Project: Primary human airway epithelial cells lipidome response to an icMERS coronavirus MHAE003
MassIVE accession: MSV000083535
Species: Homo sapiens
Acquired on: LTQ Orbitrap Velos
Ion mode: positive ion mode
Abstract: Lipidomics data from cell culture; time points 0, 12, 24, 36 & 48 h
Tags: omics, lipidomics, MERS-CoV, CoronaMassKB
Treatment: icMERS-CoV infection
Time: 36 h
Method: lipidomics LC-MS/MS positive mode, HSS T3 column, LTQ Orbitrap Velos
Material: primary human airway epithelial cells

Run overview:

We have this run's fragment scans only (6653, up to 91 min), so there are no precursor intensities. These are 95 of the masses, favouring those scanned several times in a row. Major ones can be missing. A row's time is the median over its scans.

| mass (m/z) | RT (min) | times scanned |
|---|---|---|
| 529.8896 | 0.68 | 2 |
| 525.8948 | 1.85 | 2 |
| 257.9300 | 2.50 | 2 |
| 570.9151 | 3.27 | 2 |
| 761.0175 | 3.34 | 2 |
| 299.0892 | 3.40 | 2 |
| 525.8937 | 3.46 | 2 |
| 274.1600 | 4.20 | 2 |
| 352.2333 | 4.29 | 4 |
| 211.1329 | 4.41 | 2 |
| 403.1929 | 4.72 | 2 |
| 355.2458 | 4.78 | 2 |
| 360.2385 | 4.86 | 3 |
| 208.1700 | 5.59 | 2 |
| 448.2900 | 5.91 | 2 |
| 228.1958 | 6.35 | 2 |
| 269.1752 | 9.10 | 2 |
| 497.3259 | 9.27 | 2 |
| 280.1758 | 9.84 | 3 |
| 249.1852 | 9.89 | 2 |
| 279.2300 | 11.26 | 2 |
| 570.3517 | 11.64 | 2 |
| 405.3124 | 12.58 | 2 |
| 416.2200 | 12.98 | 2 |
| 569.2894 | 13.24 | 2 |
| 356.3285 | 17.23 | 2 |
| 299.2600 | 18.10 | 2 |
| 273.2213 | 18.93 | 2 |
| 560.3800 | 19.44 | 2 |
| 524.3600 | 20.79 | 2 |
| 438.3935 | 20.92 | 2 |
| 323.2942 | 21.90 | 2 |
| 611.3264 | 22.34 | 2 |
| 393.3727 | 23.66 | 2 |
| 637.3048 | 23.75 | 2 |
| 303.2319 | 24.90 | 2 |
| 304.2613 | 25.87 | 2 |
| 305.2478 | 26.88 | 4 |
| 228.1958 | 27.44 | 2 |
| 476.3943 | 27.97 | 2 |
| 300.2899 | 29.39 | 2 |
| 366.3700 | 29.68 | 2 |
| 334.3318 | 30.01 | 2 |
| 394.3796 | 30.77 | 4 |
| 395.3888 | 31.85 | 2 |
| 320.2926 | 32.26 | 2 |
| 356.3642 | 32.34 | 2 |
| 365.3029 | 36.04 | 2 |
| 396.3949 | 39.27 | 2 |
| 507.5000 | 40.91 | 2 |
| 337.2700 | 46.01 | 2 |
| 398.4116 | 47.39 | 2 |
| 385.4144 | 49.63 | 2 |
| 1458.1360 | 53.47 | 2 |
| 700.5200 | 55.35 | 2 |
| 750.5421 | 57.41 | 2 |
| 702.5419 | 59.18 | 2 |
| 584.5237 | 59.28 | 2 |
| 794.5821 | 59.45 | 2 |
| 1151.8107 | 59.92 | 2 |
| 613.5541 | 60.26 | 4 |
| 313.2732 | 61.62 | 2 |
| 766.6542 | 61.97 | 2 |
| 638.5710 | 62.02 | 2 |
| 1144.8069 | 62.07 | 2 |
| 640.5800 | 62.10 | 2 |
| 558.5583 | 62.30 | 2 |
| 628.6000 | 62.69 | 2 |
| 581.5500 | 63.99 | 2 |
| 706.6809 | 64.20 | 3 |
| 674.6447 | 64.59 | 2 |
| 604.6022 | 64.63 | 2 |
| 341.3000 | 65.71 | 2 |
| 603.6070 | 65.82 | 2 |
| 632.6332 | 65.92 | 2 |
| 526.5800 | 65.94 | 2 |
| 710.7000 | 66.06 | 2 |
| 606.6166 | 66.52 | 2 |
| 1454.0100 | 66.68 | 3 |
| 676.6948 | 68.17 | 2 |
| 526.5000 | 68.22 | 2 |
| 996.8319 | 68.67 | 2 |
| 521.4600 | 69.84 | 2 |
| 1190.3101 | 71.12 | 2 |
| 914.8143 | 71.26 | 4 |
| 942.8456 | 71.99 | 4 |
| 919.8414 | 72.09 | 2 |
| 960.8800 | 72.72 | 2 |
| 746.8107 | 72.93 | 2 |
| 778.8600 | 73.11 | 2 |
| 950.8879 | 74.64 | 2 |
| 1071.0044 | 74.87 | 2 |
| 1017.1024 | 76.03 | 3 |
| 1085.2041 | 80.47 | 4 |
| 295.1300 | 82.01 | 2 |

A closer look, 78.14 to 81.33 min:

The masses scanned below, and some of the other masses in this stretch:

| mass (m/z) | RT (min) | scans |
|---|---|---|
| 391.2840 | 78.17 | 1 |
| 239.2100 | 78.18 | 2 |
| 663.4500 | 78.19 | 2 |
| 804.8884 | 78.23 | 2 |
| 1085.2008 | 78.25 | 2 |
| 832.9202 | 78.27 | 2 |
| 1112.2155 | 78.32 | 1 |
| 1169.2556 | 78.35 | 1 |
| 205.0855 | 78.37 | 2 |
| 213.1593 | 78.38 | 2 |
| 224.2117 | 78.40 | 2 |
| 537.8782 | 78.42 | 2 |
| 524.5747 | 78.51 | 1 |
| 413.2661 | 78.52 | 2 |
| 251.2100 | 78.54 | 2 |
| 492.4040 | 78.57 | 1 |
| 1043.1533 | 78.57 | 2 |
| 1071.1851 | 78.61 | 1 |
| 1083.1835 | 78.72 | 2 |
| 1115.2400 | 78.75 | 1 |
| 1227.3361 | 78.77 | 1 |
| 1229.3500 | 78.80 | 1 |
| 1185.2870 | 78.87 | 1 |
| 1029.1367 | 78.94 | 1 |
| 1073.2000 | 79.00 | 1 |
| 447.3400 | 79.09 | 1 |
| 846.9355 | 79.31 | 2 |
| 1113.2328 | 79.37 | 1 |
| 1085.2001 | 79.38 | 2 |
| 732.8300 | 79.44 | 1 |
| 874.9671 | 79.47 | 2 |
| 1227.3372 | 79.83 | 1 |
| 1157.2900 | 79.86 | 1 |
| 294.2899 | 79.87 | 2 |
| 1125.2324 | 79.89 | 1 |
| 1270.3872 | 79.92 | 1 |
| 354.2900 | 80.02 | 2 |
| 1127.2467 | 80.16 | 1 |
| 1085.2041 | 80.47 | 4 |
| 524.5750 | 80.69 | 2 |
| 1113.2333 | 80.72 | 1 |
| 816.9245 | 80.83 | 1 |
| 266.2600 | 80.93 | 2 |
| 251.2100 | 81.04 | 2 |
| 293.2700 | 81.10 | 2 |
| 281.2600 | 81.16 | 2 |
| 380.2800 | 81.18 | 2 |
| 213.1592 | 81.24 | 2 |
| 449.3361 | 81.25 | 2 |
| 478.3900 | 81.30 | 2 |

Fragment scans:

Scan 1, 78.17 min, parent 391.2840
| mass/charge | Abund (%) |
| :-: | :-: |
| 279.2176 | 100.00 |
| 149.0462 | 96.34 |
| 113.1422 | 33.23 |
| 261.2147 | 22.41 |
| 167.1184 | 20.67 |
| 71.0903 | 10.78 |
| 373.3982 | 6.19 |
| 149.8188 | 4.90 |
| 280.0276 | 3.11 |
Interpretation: Ion formula probably C24H39O4+. This scan alone may not settle the call. Much of the strong signal is not assigned to this ion.

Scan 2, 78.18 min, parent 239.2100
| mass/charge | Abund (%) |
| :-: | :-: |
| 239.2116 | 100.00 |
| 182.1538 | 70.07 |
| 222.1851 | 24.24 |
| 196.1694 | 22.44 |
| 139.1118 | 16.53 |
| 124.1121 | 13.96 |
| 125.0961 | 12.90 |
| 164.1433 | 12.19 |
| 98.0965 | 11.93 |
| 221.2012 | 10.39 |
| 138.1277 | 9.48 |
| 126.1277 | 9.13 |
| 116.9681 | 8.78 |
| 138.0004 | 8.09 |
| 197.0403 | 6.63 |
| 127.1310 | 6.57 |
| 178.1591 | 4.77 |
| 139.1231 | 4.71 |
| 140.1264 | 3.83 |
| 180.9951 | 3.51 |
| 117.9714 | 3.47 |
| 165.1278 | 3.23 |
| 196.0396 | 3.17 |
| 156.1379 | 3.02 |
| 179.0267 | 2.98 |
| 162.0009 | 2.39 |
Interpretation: C14H27N2O+; most likely C14H26N2O as [M+H]+. No structure assigned. Estimated probability 0.70.
Peaks: 98.0965 = C6H12N+; 124.1121 = C8H14N+; 125.0961 = C8H13O+; 126.1277 = C8H16N+; 138.1277 = C9H16N+; 139.1118 = C9H15O+; 139.1231 = C8H15N2+; 156.1379 = C9H18NO+; 164.1433 = C11H18N+; 165.1278 = C11H17O+; 178.1591 = C12H20N+; 182.1538 = C11H20NO+; 196.1694 = C12H22NO+; 221.2012 = C14H25N2+; 222.1851 = C14H24NO+; 239.2116 = precursor

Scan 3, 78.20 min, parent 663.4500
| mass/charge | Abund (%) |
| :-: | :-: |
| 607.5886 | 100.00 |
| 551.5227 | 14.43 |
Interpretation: The ion is C42H64O4P+. This scan alone may not settle the call. Much of the strong signal is not assigned to this ion.

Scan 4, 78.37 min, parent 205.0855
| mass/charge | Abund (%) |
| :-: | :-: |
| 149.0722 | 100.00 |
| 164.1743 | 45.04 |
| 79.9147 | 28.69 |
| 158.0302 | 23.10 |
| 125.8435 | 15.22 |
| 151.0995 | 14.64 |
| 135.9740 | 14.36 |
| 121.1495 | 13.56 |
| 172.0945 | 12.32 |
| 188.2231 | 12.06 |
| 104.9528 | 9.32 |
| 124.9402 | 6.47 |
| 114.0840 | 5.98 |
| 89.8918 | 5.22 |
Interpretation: Ion formula probably C12H13O3+. This scan alone may not settle the call. Much of the strong signal is not assigned to this ion.

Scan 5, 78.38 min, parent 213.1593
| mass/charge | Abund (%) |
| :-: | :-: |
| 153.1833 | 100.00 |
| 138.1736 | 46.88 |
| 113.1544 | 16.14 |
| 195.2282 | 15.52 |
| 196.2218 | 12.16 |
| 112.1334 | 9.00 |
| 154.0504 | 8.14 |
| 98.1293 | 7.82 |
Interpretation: The ion is C11H21N2O2+. This scan alone may not settle the call. Much of the strong signal is not assigned to this ion.

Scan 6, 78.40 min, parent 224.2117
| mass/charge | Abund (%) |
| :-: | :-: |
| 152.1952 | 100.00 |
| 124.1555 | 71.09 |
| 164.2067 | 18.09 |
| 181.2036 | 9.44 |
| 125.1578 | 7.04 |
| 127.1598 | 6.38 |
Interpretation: The ion is C13H26N3+. This scan alone may not settle the call. Much of the strong signal is not assigned to this ion.

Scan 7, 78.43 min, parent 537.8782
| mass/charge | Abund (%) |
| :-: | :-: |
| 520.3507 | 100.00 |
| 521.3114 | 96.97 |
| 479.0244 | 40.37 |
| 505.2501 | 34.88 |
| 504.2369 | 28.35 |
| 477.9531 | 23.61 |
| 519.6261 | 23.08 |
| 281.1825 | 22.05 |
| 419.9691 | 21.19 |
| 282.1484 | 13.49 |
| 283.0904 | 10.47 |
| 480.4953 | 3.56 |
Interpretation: Reads as inorganic or metal-containing ion. This scan alone may not settle the call. Estimated probability 0.78.

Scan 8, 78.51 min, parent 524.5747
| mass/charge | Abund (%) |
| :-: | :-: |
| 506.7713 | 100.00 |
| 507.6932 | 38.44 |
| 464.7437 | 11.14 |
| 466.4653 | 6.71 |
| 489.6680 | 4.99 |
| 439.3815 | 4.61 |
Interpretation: Ion formula probably C35H74NO+.

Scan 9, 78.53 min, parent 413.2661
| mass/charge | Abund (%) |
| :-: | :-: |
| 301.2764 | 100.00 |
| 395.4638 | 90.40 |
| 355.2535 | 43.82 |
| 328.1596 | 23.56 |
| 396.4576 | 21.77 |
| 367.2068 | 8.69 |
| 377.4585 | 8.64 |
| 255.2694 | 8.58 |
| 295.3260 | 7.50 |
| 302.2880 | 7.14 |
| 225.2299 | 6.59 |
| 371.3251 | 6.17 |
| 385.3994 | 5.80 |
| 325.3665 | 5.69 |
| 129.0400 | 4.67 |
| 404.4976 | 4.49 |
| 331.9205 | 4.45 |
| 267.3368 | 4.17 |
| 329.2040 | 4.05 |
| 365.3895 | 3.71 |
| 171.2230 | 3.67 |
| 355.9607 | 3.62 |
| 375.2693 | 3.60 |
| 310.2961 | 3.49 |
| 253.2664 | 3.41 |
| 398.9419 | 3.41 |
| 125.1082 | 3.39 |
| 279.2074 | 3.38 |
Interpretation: Ion formula probably C24H38NaO4+.

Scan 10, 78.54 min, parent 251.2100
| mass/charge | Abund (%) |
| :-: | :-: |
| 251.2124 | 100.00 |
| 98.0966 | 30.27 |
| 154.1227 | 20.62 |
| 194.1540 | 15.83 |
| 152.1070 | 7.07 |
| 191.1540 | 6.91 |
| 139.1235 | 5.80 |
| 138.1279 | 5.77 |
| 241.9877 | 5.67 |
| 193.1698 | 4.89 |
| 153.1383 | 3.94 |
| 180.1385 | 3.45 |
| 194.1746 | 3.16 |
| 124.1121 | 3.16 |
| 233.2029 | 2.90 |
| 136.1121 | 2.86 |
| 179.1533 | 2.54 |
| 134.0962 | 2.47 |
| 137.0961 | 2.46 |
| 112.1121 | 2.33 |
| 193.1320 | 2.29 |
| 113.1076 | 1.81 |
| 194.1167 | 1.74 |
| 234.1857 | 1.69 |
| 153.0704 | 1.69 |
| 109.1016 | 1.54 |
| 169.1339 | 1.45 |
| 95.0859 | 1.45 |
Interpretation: Candidate ion formulas, none certain: C15H27N2O+ 0.87. The first would be C15H26N2O as [M+H]+. Assuming C15H27N2O+: peaks explained: 234.1857 C15H24NO+, 233.2029 C15H25N2+, 194.1540 C12H20NO+, 193.1698 C12H21N2+, 191.1540 C12H19N2+, 180.1385 C11H18NO+, 179.1533 C11H19N2+, 169.1339 C9H17N2O+, 154.1227 C9H16NO+, 153.1383 C9H17N2+, 152.1070 C9H14NO+, 139.1235 C8H15N2+, 138.1279 C9H16N+, 137.0961 C9H13O+, 136.1121 C9H14N+, 134.0962 C9H12N+, 124.1121 C8H14N+, 113.1076 C6H13N2+, 112.1121 C7H14N+, 109.1016 C8H13+, 98.0966 C6H12N+, 95.0859 C7H11+. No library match.

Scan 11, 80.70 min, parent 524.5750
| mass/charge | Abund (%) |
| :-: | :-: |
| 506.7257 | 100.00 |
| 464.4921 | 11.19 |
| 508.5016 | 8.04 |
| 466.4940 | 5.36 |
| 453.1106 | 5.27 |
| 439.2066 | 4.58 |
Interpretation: Ion formula probably C35H74NO+.

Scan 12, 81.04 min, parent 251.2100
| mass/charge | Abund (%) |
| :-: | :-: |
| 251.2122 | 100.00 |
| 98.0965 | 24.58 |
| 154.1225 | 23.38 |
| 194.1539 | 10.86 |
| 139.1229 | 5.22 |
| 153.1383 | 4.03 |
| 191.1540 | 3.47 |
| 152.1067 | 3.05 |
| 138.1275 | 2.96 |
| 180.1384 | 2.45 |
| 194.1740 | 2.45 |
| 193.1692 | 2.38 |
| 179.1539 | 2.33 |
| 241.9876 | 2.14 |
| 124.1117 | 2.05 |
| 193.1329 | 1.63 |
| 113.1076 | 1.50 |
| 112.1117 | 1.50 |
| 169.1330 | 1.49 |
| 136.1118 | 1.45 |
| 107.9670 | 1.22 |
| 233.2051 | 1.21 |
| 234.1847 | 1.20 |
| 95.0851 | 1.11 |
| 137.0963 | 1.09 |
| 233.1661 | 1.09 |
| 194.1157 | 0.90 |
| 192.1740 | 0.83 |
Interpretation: Candidate ion formulas, none certain: C15H27N2O+ 0.76. The first would be C15H26N2O as [M+H]+. Assuming C15H27N2O+: assigned product ions: 234.1847 C15H24NO+, 194.1539 C12H20NO+, 193.1692 C12H21N2+, 193.1329 C11H17N2O+, 191.1540 C12H19N2+, 180.1384 C11H18NO+, 179.1539 C11H19N2+, 169.1330 C9H17N2O+, 154.1225 C9H16NO+, 153.1383 C9H17N2+, 152.1067 C9H14NO+, 139.1229 C8H15N2+, 138.1275 C9H16N+, 137.0963 C9H13O+, 136.1118 C9H14N+, 124.1117 C8H14N+, 113.1076 C6H13N2+, 112.1117 C7H14N+, 98.0965 C6H12N+, 95.0851 C7H11+. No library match.

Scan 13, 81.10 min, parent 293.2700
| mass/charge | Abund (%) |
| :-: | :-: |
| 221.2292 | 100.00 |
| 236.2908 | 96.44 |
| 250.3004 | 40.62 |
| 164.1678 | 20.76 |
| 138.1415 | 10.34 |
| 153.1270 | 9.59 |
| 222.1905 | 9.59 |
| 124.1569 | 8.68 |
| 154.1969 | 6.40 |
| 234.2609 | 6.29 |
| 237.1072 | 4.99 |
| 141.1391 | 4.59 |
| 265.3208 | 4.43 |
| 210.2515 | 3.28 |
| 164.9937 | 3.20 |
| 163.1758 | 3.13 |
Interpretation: The ion is C17H33N4+. This scan alone may not settle the call. Much of the strong signal is not assigned to this ion.

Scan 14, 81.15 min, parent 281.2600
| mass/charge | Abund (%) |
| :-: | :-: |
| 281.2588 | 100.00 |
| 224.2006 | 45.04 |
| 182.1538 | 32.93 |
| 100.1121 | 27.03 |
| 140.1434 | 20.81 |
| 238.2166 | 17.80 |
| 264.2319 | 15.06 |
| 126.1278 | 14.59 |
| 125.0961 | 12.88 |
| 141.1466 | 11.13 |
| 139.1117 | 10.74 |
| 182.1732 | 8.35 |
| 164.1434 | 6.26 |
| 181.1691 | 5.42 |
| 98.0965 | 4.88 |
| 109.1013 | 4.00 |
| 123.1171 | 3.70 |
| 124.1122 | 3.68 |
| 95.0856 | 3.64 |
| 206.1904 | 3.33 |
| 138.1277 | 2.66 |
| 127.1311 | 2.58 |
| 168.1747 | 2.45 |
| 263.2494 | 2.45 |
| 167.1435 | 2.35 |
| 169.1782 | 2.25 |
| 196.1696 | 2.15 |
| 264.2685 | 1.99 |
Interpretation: C17H33N2O+; most likely C17H32N2O as [M+H]+. No structure assigned. Estimated probability 0.73.
Peaks: 95.0856 = C7H11+; 98.0965 = C6H12N+; 100.1121 = C6H14N+; 109.1013 = C8H13+; 123.1171 = C9H15+; 124.1122 = C8H14N+; 125.0961 = C8H13O+; 126.1278 = C8H16N+; 138.1277 = C9H16N+; 139.1117 = C9H15O+; 140.1434 = C9H18N+; 164.1434 = C11H18N+; 167.1435 = C11H19O+; 168.1747 = C11H22N+; 181.1691 = C11H21N2+; 182.1538 = C11H20NO+; 196.1696 = C12H22NO+; 206.1904 = C14H24N+; 224.2006 = C14H26NO+; 238.2166 = C15H28NO+; 263.2494 = C17H31N2+; 264.2319 = C17H30NO+; 281.2588 = precursor

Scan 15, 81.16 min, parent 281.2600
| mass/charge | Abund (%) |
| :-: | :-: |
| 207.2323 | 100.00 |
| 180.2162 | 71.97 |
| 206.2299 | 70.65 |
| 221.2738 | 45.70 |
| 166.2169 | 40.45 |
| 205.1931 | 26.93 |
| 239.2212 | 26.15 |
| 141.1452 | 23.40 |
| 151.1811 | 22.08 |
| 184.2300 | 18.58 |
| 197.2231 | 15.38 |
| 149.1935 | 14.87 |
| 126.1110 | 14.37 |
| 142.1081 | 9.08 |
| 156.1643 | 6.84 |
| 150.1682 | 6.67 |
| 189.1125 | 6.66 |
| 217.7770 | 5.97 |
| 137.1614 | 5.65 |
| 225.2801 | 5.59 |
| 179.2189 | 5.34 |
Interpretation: Ion formula probably C17H33N2O+. This scan alone may not settle the call. Much of the strong signal is not assigned to this ion.

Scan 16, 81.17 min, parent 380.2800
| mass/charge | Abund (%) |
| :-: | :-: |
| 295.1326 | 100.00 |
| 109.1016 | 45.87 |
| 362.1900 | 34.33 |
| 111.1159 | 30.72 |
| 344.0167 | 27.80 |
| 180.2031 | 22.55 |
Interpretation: Ion formula probably C22H38NO4+.

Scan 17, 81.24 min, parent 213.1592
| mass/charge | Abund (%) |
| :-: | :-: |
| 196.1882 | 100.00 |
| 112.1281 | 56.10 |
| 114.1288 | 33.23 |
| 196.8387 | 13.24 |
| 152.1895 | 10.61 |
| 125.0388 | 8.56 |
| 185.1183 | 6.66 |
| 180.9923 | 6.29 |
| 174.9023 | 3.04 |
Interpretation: The ion is C11H21N2O2+. This scan alone may not settle the call. Much of the strong signal is not assigned to this ion.

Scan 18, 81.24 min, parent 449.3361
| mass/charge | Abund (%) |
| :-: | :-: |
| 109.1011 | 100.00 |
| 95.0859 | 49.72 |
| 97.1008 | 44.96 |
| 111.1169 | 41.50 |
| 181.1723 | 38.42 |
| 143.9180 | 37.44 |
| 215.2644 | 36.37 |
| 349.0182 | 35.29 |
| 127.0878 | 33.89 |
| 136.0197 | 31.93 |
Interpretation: Ion formula probably C26H45N2O4+. This scan alone may not settle the call. Estimated probability 0.69.
Peaks: 95.0859 = C7H11+; 97.1008 = C7H13+; 109.1011 = C8H13+; 111.1169 = C8H15+; 127.0878 = C6H11N2O+

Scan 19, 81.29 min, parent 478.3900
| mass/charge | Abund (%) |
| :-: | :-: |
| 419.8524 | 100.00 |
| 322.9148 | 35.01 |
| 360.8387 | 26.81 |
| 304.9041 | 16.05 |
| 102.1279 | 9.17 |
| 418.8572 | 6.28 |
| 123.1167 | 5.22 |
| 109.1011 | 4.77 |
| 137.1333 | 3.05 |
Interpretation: Small ions: 123.1167 C9H15+, 102.1279 C6H16N+. Formula: undetermined. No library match.

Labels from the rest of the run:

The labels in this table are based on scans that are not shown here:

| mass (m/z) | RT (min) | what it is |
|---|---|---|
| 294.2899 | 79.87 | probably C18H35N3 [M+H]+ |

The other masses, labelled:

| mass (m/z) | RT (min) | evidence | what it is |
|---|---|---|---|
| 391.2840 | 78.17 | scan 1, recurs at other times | tentatively C24H39O4+ (the spectrum may be mixed) (perhaps background, or a peak's tail) |
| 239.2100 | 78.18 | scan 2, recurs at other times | probably C14H26N2O [M+H]+ (perhaps background, or a peak's tail) |
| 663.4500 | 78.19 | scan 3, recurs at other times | probably C42H64O4P+ (the spectrum may be mixed) (perhaps background, or a peak's tail) |
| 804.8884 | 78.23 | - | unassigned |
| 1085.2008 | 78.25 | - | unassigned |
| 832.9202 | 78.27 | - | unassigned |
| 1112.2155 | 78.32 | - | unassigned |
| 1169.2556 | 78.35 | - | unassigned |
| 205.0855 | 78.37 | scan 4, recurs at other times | tentatively C12H13O3+ (the spectrum may be mixed) (perhaps background, or a peak's tail) |
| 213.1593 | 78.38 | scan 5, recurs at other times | probably C11H21N2O2+ (the spectrum may be mixed) (perhaps background, or a peak's tail) |
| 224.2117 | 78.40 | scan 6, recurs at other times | probably C13H26N3+ (the spectrum may be mixed) (perhaps background, or a peak's tail) |
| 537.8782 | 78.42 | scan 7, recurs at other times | probably an inorganic or metal-containing ion (perhaps background, or a peak's tail) |
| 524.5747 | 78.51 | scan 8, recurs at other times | tentatively C35H74NO+ (perhaps background, or a peak's tail) |
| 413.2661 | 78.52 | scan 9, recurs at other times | tentatively C24H38NaO4+ (perhaps background, or a peak's tail) |
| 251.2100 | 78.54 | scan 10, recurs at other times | unassigned (perhaps background, or a peak's tail) |
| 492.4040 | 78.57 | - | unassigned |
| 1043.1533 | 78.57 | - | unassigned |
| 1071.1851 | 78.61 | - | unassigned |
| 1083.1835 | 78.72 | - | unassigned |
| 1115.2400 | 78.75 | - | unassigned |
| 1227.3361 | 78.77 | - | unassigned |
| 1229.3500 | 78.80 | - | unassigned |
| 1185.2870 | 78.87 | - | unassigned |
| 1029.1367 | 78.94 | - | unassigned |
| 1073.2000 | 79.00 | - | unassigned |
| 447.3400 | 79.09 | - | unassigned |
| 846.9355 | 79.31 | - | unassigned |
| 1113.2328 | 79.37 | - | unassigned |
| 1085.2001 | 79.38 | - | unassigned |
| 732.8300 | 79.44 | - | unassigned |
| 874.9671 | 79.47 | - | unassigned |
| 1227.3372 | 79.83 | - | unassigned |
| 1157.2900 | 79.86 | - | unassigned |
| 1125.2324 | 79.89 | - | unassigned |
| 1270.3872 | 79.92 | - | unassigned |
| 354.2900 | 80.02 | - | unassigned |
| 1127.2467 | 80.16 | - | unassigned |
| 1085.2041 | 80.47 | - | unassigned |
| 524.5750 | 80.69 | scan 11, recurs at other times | tentatively C35H74NO+ (perhaps background, or a peak's tail) |
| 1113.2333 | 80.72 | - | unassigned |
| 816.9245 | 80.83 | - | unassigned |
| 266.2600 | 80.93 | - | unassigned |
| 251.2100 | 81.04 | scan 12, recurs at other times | unassigned (perhaps background, or a peak's tail) |
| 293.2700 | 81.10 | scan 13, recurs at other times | probably C17H33N4+ (the spectrum may be mixed) (perhaps background, or a peak's tail) |
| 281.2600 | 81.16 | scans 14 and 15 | probably C17H32N2O [M+H]+ |
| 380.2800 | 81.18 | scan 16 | tentatively C22H38NO4+ |
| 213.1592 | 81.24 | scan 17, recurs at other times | probably C11H21N2O2+ (the spectrum may be mixed) (perhaps background, or a peak's tail) |
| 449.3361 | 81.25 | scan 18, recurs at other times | tentatively C26H45N2O4+ (perhaps background, or a peak's tail) |
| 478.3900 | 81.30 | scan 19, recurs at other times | unassigned (perhaps background, or a peak's tail) |